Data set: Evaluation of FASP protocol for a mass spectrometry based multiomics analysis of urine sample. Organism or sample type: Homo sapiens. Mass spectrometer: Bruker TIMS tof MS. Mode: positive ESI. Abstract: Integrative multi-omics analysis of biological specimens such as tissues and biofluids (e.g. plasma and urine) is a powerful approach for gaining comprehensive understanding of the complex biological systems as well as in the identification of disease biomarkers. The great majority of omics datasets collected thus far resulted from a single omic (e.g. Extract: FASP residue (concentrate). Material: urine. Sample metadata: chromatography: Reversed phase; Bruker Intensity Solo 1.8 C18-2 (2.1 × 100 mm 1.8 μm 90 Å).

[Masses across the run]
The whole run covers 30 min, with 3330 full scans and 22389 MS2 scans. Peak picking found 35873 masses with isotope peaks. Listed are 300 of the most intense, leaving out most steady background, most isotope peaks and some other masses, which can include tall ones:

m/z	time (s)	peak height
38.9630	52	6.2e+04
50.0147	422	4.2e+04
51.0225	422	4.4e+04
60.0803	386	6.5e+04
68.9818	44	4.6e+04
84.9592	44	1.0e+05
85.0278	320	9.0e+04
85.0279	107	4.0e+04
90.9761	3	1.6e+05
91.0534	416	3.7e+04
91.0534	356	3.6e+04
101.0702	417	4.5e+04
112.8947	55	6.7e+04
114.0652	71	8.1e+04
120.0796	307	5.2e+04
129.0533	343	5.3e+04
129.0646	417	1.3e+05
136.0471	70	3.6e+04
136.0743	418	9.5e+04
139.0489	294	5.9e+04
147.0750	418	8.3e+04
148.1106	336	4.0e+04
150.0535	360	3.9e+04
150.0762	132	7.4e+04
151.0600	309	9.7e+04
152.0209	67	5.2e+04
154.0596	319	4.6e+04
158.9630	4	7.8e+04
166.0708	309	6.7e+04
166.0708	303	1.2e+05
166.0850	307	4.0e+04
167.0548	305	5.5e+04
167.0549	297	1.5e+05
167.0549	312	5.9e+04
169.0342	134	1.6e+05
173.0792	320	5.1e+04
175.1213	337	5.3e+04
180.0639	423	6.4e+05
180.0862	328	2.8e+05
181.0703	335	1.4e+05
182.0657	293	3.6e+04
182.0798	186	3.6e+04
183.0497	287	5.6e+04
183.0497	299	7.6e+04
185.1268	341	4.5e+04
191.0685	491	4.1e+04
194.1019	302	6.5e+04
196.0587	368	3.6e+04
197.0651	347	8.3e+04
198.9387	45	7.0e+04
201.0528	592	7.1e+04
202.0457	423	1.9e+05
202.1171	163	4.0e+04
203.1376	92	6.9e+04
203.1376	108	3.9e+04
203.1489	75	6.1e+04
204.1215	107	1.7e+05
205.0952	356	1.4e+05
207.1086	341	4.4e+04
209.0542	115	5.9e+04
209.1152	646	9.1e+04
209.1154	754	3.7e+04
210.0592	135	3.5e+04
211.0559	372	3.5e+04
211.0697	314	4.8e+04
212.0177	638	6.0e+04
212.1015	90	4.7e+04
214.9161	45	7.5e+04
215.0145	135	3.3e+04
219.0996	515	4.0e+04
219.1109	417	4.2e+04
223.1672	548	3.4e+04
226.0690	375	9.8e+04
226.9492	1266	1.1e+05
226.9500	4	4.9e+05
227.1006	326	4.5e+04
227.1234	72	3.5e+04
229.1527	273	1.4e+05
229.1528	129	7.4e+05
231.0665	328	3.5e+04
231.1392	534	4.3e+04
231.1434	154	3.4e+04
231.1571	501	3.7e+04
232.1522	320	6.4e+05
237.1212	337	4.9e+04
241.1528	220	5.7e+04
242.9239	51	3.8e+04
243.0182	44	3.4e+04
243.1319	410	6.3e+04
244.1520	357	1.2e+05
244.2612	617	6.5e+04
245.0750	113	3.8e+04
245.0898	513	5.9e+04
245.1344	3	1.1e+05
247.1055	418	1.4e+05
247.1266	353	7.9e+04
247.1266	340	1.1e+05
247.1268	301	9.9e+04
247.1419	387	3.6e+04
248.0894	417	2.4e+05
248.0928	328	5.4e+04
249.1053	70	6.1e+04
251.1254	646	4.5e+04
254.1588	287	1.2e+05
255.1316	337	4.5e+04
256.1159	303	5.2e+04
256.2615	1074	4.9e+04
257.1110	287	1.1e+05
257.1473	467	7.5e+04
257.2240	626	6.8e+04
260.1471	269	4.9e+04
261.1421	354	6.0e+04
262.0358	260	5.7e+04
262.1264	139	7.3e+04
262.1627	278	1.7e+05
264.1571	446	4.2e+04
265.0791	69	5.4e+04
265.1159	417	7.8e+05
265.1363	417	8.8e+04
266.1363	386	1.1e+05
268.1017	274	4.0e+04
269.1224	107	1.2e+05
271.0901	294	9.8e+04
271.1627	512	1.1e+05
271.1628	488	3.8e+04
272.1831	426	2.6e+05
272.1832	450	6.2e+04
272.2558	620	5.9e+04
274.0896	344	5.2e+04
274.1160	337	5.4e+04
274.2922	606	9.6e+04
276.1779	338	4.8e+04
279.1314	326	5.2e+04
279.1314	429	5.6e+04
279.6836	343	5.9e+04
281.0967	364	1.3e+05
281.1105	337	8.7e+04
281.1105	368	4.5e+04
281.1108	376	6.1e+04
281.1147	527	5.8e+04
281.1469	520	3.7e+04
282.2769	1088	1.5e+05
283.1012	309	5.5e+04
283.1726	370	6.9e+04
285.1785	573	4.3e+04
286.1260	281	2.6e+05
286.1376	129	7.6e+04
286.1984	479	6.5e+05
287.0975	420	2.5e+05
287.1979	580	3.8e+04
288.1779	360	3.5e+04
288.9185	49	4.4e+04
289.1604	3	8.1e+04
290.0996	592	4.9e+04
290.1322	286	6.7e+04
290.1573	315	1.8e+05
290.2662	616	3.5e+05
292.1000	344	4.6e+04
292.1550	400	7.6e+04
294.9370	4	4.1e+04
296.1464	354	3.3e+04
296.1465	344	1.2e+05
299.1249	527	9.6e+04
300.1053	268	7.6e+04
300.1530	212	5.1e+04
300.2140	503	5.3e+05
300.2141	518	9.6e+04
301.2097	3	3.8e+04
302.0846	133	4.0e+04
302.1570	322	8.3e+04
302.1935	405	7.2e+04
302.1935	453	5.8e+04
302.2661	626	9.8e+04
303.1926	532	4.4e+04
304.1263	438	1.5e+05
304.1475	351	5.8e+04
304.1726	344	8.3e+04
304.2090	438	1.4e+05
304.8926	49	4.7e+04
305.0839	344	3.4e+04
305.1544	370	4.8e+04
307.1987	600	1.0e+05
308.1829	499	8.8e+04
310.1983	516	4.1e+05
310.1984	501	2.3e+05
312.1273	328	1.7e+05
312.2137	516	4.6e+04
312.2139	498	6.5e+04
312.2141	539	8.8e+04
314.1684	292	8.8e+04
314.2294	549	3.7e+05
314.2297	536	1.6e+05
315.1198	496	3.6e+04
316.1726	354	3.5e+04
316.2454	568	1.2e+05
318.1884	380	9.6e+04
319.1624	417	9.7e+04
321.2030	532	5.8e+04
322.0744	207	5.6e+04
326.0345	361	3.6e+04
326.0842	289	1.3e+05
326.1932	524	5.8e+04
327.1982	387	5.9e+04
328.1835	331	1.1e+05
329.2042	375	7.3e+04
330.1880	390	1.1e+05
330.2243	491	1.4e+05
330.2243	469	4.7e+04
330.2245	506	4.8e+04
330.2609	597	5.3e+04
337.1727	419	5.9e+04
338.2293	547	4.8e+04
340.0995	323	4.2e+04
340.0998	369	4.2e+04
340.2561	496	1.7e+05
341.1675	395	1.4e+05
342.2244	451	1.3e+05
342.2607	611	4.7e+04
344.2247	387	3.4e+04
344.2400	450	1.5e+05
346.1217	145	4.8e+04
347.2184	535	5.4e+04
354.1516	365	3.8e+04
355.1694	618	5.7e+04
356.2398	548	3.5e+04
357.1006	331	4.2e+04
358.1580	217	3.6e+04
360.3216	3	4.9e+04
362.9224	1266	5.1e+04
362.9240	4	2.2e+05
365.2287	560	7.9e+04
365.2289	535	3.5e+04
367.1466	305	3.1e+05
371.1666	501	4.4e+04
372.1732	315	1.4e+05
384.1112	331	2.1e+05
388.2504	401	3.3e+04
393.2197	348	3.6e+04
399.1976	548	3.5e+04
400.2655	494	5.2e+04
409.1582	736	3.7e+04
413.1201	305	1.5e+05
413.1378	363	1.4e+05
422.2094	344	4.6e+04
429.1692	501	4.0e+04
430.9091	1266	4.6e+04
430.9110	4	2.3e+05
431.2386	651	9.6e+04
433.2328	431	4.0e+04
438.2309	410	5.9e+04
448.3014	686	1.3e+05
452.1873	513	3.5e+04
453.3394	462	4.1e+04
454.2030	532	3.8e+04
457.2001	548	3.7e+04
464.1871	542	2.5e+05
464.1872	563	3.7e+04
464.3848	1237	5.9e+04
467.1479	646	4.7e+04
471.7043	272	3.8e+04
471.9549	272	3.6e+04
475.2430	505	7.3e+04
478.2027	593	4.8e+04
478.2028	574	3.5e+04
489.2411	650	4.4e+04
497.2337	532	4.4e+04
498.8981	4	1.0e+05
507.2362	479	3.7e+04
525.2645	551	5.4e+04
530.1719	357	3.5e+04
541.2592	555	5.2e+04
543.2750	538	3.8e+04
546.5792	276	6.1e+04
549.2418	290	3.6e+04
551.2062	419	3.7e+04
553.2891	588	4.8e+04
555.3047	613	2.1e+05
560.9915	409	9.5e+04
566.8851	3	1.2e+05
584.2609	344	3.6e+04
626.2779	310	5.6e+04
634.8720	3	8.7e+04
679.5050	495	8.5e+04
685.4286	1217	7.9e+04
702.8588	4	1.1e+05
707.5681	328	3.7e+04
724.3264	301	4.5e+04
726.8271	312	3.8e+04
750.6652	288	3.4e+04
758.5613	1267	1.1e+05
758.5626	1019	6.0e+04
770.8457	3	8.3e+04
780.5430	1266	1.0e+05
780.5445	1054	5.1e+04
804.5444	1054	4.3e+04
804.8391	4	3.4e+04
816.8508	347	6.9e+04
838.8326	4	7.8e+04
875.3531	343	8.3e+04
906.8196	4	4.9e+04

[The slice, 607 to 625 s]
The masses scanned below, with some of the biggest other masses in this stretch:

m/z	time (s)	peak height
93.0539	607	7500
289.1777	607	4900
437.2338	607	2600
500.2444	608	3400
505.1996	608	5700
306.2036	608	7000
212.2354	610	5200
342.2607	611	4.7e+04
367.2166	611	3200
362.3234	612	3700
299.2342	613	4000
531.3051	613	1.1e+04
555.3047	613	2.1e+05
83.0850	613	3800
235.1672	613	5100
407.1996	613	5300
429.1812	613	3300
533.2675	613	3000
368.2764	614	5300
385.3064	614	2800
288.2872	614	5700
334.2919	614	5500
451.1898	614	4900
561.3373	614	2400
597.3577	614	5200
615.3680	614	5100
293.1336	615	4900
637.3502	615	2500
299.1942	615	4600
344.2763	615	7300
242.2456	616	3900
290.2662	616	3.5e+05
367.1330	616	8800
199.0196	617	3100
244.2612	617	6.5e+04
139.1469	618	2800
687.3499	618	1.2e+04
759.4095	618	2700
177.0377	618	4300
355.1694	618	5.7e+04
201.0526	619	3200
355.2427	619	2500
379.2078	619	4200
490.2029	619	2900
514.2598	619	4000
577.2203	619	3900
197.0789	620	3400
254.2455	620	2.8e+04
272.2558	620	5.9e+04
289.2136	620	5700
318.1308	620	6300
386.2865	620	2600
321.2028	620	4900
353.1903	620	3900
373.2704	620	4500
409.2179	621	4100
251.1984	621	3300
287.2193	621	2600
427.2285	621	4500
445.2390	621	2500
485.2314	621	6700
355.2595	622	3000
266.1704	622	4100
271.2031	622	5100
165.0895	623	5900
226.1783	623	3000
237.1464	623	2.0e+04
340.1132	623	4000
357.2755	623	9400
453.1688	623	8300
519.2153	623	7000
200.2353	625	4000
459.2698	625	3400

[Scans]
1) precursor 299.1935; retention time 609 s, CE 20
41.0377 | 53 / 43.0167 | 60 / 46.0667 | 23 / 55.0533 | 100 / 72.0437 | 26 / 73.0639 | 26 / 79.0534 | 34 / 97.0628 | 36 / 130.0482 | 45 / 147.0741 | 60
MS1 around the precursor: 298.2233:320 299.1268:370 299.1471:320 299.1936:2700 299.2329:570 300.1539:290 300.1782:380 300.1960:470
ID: Tentative composition C15H27N2O4+. A better scan would help confirm this. Estimated probability 0.80.
Peaks:
- 41.0377 C3H5+
- 43.0167 C2H3O+
- 55.0533 C4H7+
- 72.0437 C3H6NO+
- 73.0639 C4H9O+
- 79.0534 C6H7+
- 130.0482 C5H8NO3+

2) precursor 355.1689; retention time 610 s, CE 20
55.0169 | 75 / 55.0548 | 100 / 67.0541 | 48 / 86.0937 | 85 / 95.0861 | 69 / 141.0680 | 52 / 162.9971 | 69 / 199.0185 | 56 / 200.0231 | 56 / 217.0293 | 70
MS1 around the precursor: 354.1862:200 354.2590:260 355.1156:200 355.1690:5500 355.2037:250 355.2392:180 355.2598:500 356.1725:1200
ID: Tentative composition C16H28NaO7+. A better scan would help confirm this. Some main peaks are unassigned, so the spectrum may be mixed.

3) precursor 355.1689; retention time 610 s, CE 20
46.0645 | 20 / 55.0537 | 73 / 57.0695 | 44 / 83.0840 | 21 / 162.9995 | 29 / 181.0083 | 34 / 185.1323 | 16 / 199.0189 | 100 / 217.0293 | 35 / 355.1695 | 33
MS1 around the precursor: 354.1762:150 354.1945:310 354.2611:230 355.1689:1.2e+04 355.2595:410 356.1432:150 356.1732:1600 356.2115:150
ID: Tentative composition C16H28NaO7+. A better scan would help confirm this. Estimated probability 0.80.
Chance of each structure for C16H28O7 [M+Na]+:
- CC1CCC(C(C)C)C(OC2OC(C(=O)O)C(O)C(O)C2O)C1: 0.15
- something else: 0.85
Peaks:
- 55.0537 C4H7+
- 57.0695 C4H9+
- 83.0840 C6H11+
- 199.0189 C6H8NaO6+
- 355.1695 precursor

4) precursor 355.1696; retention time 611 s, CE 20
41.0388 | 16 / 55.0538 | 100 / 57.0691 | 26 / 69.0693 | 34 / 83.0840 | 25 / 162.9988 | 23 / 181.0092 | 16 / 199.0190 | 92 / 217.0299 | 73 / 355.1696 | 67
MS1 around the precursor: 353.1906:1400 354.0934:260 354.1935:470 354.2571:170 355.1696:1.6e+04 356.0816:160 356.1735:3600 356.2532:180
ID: Tentative composition C16H28NaO7+. Estimated probability 0.81.
Chance of each structure for C16H28O7 [M+Na]+:
- CC1CCC(C(C)C)C(OC2OC(C(=O)O)C(O)C(O)C2O)C1: 0.29
- CC1CCC(C(C)C)C(OC(=O)C(=O)C(O)C(O)C(O)CO)C1: 0.04
- something else: 0.67
Peaks:
- 41.0388 C3H5+
- 55.0538 C4H7+
- 57.0691 C4H9+
- 69.0693 C5H9+
- 83.0840 C6H11+
- 181.0092 C6H6NaO5+
- 199.0190 C6H8NaO6+
- 217.0299 C6H10NaO7+
- 355.1696 precursor

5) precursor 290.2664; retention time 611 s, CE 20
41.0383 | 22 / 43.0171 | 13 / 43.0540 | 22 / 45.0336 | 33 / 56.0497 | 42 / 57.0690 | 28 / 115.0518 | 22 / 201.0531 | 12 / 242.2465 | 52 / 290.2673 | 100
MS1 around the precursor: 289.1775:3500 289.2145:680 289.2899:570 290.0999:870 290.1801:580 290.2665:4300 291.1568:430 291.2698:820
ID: Tentative composition C16H36NO3+. Estimated probability 0.85.
Chance of each structure for C16H32O3 [M+NH4]+:
- 16-hydroxypalmitic acid, O=C(O)CCCCCCCCCCCCCCCO: 0.20
- hydroxyhexadecanoate, CCCCCCCCCCCCCCC(O)C(=O)O: 0.04
- something else: 0.76
Peaks:
- 41.0383 C3H5+
- 43.0171 C2H3O+
- 43.0540 C3H7+
- 45.0336 C2H5O+
- 56.0497 C3H6N+
- 57.0690 C4H9+
- 242.2465 C15H32NO+ loss of CH4O2
- 290.2673 precursor

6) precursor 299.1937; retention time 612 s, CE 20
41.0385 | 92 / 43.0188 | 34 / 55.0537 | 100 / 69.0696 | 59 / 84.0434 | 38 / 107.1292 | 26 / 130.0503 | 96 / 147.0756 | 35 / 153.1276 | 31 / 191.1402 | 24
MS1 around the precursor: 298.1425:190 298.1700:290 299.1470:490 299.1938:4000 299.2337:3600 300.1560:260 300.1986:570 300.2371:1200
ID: Tentative composition C15H27N2O4+. A better scan would help confirm this. The spectrum may be mixed.

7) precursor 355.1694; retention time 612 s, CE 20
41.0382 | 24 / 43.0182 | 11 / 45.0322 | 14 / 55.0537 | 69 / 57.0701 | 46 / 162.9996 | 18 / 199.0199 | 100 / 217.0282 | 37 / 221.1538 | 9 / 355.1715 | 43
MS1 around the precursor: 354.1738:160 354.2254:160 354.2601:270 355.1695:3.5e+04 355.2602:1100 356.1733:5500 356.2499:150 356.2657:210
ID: Tentative composition C16H28NaO7+. Estimated probability 0.81.
Chance of each structure for C16H28O7 [M+Na]+:
- CC1CCC(C(C)C)C(OC2OC(C(=O)O)C(O)C(O)C2O)C1: 0.20
- something else: 0.80
Peaks:
- 41.0382 C3H5+
- 43.0182 C2H3O+
- 45.0322 C2H5O+
- 55.0537 C4H7+
- 57.0701 C4H9+
- 199.0199 C6H8NaO6+
- 355.1715 precursor

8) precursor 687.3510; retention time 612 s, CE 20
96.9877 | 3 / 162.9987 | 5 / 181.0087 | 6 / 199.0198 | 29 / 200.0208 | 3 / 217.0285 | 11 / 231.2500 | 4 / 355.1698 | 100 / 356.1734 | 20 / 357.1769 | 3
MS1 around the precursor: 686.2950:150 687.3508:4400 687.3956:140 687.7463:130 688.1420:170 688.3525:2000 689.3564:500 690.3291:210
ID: Tentative composition C32H56NaO14+. Estimated probability 0.86. Likely class: Organooxygen compounds.
Peaks:
- 162.9987 C6H4NaO4+
- 181.0087 C6H6NaO5+
- 199.0198 C6H8NaO6+
- 355.1698 C16H28NaO7+

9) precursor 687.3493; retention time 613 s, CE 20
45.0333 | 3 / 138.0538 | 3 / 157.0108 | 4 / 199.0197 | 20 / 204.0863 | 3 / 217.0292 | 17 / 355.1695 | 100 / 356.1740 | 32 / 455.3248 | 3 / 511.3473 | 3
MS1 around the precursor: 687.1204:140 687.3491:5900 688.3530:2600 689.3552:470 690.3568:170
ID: Tentative composition C32H56NaO14+. Estimated probability 0.86.
Peaks:
- 199.0197 C6H8NaO6+
- 355.1695 C16H28NaO7+

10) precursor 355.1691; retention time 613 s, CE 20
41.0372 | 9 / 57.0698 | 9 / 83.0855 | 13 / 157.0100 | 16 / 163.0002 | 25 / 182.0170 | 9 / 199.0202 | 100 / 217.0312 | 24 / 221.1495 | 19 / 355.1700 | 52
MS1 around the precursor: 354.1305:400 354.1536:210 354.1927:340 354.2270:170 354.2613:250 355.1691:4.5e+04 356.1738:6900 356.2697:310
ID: Tentative composition C16H28NaO7+. Estimated probability 0.67.
Peaks:
- 57.0698 C4H9+
- 83.0855 C6H11+
- 157.0100 C4H6NaO5+
- 199.0202 C6H8NaO6+
- 217.0312 C6H10NaO7+
- 221.1495 C12H22NaO2+
- 355.1700 precursor

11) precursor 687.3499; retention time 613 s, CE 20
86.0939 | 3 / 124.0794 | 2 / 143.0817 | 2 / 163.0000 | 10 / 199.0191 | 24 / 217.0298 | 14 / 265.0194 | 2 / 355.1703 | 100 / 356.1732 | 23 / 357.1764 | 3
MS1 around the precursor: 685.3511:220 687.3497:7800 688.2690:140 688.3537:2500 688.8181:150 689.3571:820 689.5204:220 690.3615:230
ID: Tentative composition C32H56NaO14+. Estimated probability 0.86. Likely class: Organooxygen compounds.
Peaks:
- 163.0000 C6H4NaO4+
- 199.0191 C6H8NaO6+
- 217.0298 C6H10NaO7+
- 355.1703 C16H28NaO7+

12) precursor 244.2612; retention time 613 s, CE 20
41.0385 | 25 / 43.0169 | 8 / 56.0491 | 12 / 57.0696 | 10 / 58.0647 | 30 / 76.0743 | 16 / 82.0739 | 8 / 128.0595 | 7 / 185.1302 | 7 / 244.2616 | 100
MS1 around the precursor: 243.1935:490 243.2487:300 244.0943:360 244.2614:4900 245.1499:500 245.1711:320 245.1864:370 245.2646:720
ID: C15H34NO+; most likely C15H33NO as [M+H]+. No structure assigned. Estimated probability 0.90. Likely class: Organooxygen compounds.
Chance of each structure for C15H33NO [M+H]+:
- laurixamine, CCCCCCCCCCCCOCCCN: 0.50
- something else: 0.50
Peaks:
- 41.0385 C3H5+
- 43.0169 C2H3O+
- 56.0491 C3H6N+
- 57.0696 C4H9+
- 58.0647 C3H8N+
- 76.0743 C3H10NO+
- 244.2616 precursor

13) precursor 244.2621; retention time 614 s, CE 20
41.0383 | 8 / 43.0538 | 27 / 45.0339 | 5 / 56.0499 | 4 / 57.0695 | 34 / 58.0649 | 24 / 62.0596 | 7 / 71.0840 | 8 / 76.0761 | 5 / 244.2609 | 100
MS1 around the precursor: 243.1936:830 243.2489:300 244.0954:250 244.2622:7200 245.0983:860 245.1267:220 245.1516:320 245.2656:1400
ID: The ion is C15H34NO+. A better scan would help confirm this. Estimated probability 0.96.
Chance of each structure:
- dodecyl-(hydroxymethyl)-dimethylazanium, CCCCCCCCCCCC[N+](C)(C)CO as [M]+: 0.06
- 2-[dodecyl(methyl)amino]ethanol, CCCCCCCCCCCCN(C)CCO as [M+H]+: 0.05
- laurixamine, CCCCCCCCCCCCOCCCN as [M+H]+: 0.03
- something else: 0.86
Peaks:
- 41.0383 C3H5+
- 43.0538 C3H7+
- 45.0339 C2H5O+
- 56.0499 C3H6N+
- 57.0695 C4H9+
- 58.0649 C3H8N+
- 62.0596 C2H8NO+
- 71.0840 C5H11+
- 76.0761 C3H10NO+
- 244.2609 precursor

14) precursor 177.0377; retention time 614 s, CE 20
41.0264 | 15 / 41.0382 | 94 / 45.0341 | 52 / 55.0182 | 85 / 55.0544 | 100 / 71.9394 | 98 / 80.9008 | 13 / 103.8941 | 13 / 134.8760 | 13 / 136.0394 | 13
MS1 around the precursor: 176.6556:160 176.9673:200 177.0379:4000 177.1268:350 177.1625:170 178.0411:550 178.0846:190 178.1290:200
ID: Tentative composition C6H9O6+. Estimated probability 0.88.
Peaks:
- 41.0382 C3H5+
- 45.0341 C2H5O+
- 55.0182 C3H3O+
- 55.0544 C4H7+

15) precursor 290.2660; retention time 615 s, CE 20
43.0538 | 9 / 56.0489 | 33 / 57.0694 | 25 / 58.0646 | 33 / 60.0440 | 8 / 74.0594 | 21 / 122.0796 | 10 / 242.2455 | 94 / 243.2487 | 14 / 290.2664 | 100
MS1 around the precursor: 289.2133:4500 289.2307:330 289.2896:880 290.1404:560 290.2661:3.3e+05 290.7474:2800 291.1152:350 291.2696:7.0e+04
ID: The ion is C16H36NO3+. Estimated probability 0.99. Likely class: Organonitrogen compounds.
Peaks:
- 43.0538 C3H7+
- 56.0489 C3H6N+
- 57.0694 C4H9+
- 58.0646 C3H8N+
- 60.0440 C2H6NO+
- 74.0594 C3H8NO+
- 122.0796 C4H12NO3+
- 242.2455 C15H32NO+ loss of CH4O2
- 290.2664 precursor

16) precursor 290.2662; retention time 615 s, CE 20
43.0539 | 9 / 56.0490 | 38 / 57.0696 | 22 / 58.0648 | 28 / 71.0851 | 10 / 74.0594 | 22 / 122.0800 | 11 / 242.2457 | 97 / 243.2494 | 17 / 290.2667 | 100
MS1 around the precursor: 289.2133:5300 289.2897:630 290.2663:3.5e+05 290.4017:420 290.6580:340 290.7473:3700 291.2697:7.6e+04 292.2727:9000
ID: The ion is C16H36NO3+. Estimated probability 0.99.
Peaks:
- 43.0539 C3H7+
- 56.0490 C3H6N+
- 57.0696 C4H9+
- 58.0648 C3H8N+
- 71.0851 C5H11+
- 74.0594 C3H8NO+
- 122.0800 C4H12NO3+
- 242.2457 C15H32NO+ loss of CH4O2
- 290.2667 precursor

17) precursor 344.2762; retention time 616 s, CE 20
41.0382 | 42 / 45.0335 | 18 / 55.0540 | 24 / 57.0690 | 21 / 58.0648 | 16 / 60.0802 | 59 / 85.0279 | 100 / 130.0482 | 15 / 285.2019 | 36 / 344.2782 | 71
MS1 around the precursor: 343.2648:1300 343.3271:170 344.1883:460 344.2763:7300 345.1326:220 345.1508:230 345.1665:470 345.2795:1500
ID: The ion is C19H38NO4+. Estimated probability 1.00.
Peaks:
- 41.0382 C3H5+
- 45.0335 C2H5O+
- 55.0540 C4H7+
- 57.0690 C4H9+
- 58.0648 C3H8N+
- 60.0802 C3H10N+
- 85.0279 C4H5O2+
- 130.0482 C5H8NO3+
- 344.2782 precursor

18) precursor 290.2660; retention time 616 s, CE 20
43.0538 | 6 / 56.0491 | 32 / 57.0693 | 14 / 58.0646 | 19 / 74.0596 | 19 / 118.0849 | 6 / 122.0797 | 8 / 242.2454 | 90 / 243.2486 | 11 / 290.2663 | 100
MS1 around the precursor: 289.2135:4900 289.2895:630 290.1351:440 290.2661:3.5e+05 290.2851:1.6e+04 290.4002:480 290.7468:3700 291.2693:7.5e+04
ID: The ion is C16H36NO3+. Estimated probability 0.99. Likely class: Organonitrogen compounds.
Peaks:
- 43.0538 C3H7+
- 56.0491 C3H6N+
- 57.0693 C4H9+
- 58.0646 C3H8N+
- 74.0596 C3H8NO+
- 118.0849 C5H12NO2+
- 122.0797 C4H12NO3+
- 242.2454 C15H32NO+ loss of CH4O2
- 290.2663 precursor

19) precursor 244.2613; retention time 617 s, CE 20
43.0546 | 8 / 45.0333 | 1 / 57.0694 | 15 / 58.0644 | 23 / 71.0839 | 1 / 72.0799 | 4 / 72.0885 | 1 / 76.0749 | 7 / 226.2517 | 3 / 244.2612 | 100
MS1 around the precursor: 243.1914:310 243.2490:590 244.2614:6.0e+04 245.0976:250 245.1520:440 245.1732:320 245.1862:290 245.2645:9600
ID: C15H34NO+; most likely C15H33NO as [M+H]+. No structure assigned. Estimated probability 0.91.
Chance of each structure for C15H33NO [M+H]+:
- 2-[dodecyl(methyl)amino]ethanol, CCCCCCCCCCCCN(C)CCO: 0.16
- something else: 0.84
Peaks:
- 43.0546 C3H7+
- 45.0333 C2H5O+
- 57.0694 C4H9+
- 58.0644 C3H8N+
- 72.0799 C4H10N+
- 76.0749 C3H10NO+
- 226.2517 C15H32N+ loss of H2O
- 244.2612 precursor

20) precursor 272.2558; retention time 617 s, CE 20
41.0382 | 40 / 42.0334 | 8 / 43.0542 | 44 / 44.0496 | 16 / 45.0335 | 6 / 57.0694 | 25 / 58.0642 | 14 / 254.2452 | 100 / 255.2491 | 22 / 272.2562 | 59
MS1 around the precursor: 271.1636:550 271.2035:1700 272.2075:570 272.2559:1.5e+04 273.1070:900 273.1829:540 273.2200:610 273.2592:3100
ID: Tentative composition C16H34NO2+. Estimated probability 0.53.
Peaks:
- 41.0382 C3H5+
- 42.0334 C2H4N+
- 43.0542 C3H7+
- 44.0496 C2H6N+
- 45.0335 C2H5O+
- 57.0694 C4H9+
- 58.0642 C3H8N+
- 254.2452 C16H32NO+ loss of H2O
- 272.2562 precursor

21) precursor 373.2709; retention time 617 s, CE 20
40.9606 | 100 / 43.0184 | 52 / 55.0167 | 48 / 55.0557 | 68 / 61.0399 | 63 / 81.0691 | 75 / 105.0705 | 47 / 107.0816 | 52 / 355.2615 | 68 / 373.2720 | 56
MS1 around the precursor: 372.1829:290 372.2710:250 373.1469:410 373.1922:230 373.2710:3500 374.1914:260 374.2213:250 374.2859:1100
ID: Tentative composition C24H37O3+. A better scan would help confirm this. Some main peaks are unassigned, so the spectrum may be mixed.

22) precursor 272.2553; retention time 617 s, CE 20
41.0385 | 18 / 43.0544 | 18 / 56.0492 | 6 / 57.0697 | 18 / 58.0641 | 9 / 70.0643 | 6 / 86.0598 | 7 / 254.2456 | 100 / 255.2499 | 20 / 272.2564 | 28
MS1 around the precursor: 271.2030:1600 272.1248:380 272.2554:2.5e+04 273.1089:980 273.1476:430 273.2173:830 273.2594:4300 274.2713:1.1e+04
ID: Tentative composition C16H34NO2+. Estimated probability 0.53.
Peaks:
- 41.0385 C3H5+
- 43.0544 C3H7+
- 56.0492 C3H6N+
- 57.0697 C4H9+
- 58.0641 C3H8N+
- 70.0643 C4H8N+
- 86.0598 C4H8NO+
- 254.2456 C16H32NO+ loss of H2O
- 272.2564 precursor

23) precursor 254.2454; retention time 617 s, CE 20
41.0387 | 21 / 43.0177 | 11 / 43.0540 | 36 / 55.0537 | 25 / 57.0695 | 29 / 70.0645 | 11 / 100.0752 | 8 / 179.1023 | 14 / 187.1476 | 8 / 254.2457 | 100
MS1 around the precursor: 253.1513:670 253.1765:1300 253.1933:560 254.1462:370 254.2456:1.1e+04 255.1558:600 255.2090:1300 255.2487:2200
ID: Appears at about the same time as scan 20, whose fragments include this mass, so it may be a piece formed before the scan. Without that clue: The ion is C16H32NO+. Estimated probability 0.99.
Peaks:
- 41.0387 C3H5+
- 43.0177 C2H3O+
- 43.0540 C3H7+
- 55.0537 C4H7+
- 57.0695 C4H9+
- 70.0645 C4H8N+
- 100.0752 C5H10NO+
- 254.2457 precursor

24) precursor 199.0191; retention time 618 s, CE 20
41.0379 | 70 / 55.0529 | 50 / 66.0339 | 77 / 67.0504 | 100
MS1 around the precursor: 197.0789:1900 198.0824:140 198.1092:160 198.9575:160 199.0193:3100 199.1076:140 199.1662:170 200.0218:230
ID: Comes out with scan 3, which has this ion among its fragments, so it may be a piece broken off in the ion source. Without that clue: Tentative composition C6H8NaO6+. This ion alone may not settle the call. Estimated probability 0.86.
Peaks:
- 41.0379 C3H5+

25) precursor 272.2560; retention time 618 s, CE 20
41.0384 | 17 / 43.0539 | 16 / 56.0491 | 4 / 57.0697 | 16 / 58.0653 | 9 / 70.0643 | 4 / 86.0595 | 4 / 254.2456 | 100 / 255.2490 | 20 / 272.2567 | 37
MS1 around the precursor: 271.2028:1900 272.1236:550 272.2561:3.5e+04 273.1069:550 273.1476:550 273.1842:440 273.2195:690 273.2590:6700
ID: The ion is C16H34NO2+. Estimated probability 1.00.
Peaks:
- 41.0384 C3H5+
- 43.0539 C3H7+
- 57.0697 C4H9+
- 58.0653 C3H8N+
- 86.0595 C4H8NO+
- 254.2456 C16H32NO+ loss of H2O
- 272.2567 precursor

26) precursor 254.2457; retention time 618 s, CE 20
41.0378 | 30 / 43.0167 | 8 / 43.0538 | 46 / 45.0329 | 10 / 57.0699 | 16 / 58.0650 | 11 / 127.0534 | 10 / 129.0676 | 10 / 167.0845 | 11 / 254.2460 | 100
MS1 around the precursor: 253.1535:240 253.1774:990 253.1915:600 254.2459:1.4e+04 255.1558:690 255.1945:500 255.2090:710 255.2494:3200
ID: Appears at about the same time as scan 20, whose fragments include this mass, so it may be a piece broken off in the ion source. From this scan alone: The ion is C16H32NO+. Estimated probability 0.91.
Peaks:
- 41.0378 C3H5+
- 43.0167 C2H3O+
- 43.0538 C3H7+
- 45.0329 C2H5O+
- 57.0699 C4H9+
- 58.0650 C3H8N+
- 254.2460 precursor

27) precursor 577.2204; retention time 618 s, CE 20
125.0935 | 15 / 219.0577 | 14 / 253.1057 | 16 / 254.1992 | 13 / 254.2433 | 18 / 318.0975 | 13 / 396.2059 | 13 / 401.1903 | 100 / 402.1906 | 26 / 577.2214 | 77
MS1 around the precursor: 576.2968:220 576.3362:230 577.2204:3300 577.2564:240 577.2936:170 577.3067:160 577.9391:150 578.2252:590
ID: Tentative composition C27H38NaO12+. Estimated probability 0.57.
Peaks:
- 125.0935 C6H14NaO+
- 253.1057 C13H17O5+
- 401.1903 C21H30NaO6+
- 577.2214 precursor

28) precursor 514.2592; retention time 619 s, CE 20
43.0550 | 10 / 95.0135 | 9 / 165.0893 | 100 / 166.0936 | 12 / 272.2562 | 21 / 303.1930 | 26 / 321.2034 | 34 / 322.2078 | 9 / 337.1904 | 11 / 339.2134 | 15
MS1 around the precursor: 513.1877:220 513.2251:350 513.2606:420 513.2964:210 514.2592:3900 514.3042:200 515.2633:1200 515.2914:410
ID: Tentative composition C25H40NO10+. A better scan would help confirm this. Estimated probability 0.77.
Peaks:
- 165.0893 C10H13O2+
- 272.2562 C16H34NO2+
- 303.1930 C19H27O3+
- 321.2034 C19H29O4+
- 339.2134 C19H31O5+

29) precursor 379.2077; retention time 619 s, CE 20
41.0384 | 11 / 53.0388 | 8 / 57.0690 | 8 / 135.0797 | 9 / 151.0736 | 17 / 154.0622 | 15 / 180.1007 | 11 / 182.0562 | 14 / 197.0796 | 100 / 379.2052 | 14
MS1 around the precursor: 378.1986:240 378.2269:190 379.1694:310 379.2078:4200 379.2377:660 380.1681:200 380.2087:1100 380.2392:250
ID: Tentatively CCCCCCCCCC(=CC1=C(C)C(=O)C(OC)=C(OC)C1=O)C(=O)O (C21H30O6, [M+H]+). Estimated probability 0.62. Likely class: Prenol lipids.
Chance of each structure for C21H30O6 [M+H]+:
- CCCCCCCCCC(=CC1=C(C)C(=O)C(OC)=C(OC)C1=O)C(=O)O: 0.62
- something else: 0.38
Peaks:
- 41.0384 C3H5+
- 53.0388 C4H5+
- 57.0690 C4H9+
- 135.0797 C9H11O+
- 151.0736 C9H11O2+
- 154.0622 C8H10O3+•
- 182.0562 C9H10O4+•
- 197.0796 C10H13O4+
- 379.2052 precursor

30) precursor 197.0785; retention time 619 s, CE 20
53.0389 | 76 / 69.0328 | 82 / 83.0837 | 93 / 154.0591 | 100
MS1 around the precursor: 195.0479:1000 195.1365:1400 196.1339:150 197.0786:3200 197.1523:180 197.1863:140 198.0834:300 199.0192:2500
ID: The ion is C10H13O4+. A better scan would help confirm this.

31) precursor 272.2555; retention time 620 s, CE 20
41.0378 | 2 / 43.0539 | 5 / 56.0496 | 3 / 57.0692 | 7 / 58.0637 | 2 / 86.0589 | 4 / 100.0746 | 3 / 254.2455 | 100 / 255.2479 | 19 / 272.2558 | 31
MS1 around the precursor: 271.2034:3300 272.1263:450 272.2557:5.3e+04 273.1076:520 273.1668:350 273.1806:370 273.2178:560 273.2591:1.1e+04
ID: The ion is C16H34NO2+. Estimated probability 1.00.
Peaks:
- 43.0539 C3H7+
- 57.0692 C4H9+
- 254.2455 C16H32NO+ loss of H2O
- 272.2558 precursor

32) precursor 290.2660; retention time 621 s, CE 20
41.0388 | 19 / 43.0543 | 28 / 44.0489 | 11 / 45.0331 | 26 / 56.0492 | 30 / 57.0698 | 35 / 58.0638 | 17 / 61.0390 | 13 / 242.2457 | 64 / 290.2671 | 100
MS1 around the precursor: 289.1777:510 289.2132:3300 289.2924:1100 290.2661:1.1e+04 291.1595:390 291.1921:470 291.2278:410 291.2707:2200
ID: The ion is C16H36NO3+. Estimated probability 1.00.
Chance of each structure for C16H35NO3 [M+H]+:
- N,N-bis(2-hydroxyethyl)dodecan-1-amine oxide, CCCCCCCCCCCC[N+]([O-])(CCO)CCO: 0.51
- something else: 0.49
Peaks:
- 41.0388 C3H5+
- 43.0543 C3H7+
- 44.0489 C2H6N+
- 45.0331 C2H5O+
- 56.0492 C3H6N+
- 57.0698 C4H9+
- 58.0638 C3H8N+
- 242.2457 C15H32NO+ loss of CH4O2
- 290.2671 precursor

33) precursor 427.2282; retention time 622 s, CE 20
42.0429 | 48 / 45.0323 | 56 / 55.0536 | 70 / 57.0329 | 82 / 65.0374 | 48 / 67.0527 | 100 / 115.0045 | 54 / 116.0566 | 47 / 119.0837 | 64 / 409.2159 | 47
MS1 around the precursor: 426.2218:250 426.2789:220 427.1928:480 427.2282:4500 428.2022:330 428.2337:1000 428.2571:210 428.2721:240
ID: Tentative composition C22H35O8+.

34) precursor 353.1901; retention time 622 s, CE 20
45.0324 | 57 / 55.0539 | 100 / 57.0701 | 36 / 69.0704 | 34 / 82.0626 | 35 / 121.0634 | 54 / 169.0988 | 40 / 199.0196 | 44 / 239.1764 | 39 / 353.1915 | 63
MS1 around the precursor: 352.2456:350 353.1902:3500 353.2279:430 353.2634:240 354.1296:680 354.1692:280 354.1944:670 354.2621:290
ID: Tentative composition C17H30NaO6+. Estimated probability 0.57.
Peaks:
- 45.0324 C2H5O+
- 55.0539 C4H7+
- 57.0701 C4H9+
- 121.0634 C8H9O+
- 199.0196 C6H8NaO6+
- 353.1915 precursor

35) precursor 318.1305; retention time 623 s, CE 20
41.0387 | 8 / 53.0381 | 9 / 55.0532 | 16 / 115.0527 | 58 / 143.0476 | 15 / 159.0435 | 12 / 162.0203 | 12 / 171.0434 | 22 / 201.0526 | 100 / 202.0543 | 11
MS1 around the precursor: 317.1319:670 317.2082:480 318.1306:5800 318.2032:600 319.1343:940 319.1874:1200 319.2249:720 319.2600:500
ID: The ion is C17H20NO5+. Estimated probability 0.96.
Peaks:
- 41.0387 C3H5+
- 53.0381 C4H5+
- 55.0532 C4H7+
- 115.0527 C9H7+
- 143.0476 C10H7O+
- 159.0435 C10H7O2+
- 171.0434 C11H7O2+
- 201.0526 C12H9O3+

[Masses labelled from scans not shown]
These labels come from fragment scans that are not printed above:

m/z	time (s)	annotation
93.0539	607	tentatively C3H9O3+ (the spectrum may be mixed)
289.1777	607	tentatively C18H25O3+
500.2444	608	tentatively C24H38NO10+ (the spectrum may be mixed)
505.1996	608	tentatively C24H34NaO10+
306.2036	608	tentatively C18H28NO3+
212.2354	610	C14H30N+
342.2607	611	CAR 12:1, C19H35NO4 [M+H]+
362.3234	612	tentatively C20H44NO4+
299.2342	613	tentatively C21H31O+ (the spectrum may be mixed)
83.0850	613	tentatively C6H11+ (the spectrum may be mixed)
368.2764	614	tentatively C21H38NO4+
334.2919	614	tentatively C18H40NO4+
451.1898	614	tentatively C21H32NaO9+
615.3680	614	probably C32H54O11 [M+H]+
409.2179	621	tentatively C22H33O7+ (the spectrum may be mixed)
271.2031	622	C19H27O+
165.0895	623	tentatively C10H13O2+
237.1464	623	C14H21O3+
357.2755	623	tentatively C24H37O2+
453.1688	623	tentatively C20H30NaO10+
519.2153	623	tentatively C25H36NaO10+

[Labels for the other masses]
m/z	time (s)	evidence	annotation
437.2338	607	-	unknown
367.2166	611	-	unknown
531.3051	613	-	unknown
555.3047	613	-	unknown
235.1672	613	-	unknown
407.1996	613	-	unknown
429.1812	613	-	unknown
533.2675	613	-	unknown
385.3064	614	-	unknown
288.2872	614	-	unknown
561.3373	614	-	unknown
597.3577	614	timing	probably [M+H-H2O]+ of the molecule that gives 615.3680 (C32H54O11)
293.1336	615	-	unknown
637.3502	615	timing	probably [M+Na]+ of the molecule that gives 615.3680 (C32H54O11)
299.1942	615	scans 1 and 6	tentatively C15H27N2O4+
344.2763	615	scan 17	C19H38NO4+
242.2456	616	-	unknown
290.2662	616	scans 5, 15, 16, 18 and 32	tentatively C16H36NO3+
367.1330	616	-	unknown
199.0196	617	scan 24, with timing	C6H8NaO6+, probably an in-source fragment of the molecule that gives 687.3499 (tentatively C32H56NaO14+)
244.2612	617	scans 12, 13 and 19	probably C15H33NO [M+H]+
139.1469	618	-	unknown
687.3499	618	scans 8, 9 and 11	tentatively C32H56NaO14+
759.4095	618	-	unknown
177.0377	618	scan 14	tentatively C6H9O6+
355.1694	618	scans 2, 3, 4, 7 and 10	tentatively C16H28NaO7+ (the spectrum may be mixed)
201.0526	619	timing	probably an in-source fragment of the molecule that gives 318.1308 (C17H20NO5+)
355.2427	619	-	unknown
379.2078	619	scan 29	tentatively CCCCCCCCCC(=CC1=C(C)C(=O)C(OC)=C(OC)C1=O)C(=O)O, C21H30O6 [M+H]+
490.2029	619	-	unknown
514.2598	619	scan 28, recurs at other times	tentatively C25H40NO10+ (perhaps background, or a peak's tail)
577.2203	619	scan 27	tentatively C27H38NaO12+
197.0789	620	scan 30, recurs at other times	probably C10H13O4+ (perhaps background, or a peak's tail)
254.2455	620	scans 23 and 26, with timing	C16H32NO+, probably an in-source fragment of the molecule that gives 272.2558 (tentatively C16H34NO2+)
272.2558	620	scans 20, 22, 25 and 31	tentatively C16H34NO2+
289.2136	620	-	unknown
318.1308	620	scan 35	C17H20NO5+
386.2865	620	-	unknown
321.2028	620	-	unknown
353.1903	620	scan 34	tentatively C17H30NaO6+
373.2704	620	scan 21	tentatively C24H37O3+ (the spectrum may be mixed)
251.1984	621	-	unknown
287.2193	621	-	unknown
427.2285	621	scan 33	tentatively C22H35O8+
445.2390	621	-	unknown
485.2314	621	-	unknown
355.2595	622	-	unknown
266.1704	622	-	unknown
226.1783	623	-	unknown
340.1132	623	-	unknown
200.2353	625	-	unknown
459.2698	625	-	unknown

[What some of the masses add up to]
- At 614 s, 3 masses probably come from one molecule, C32H54O11: 615.3680 [M+H]+, 637.3502 [M+Na]+ and 597.3577 [M+H-H2O]+.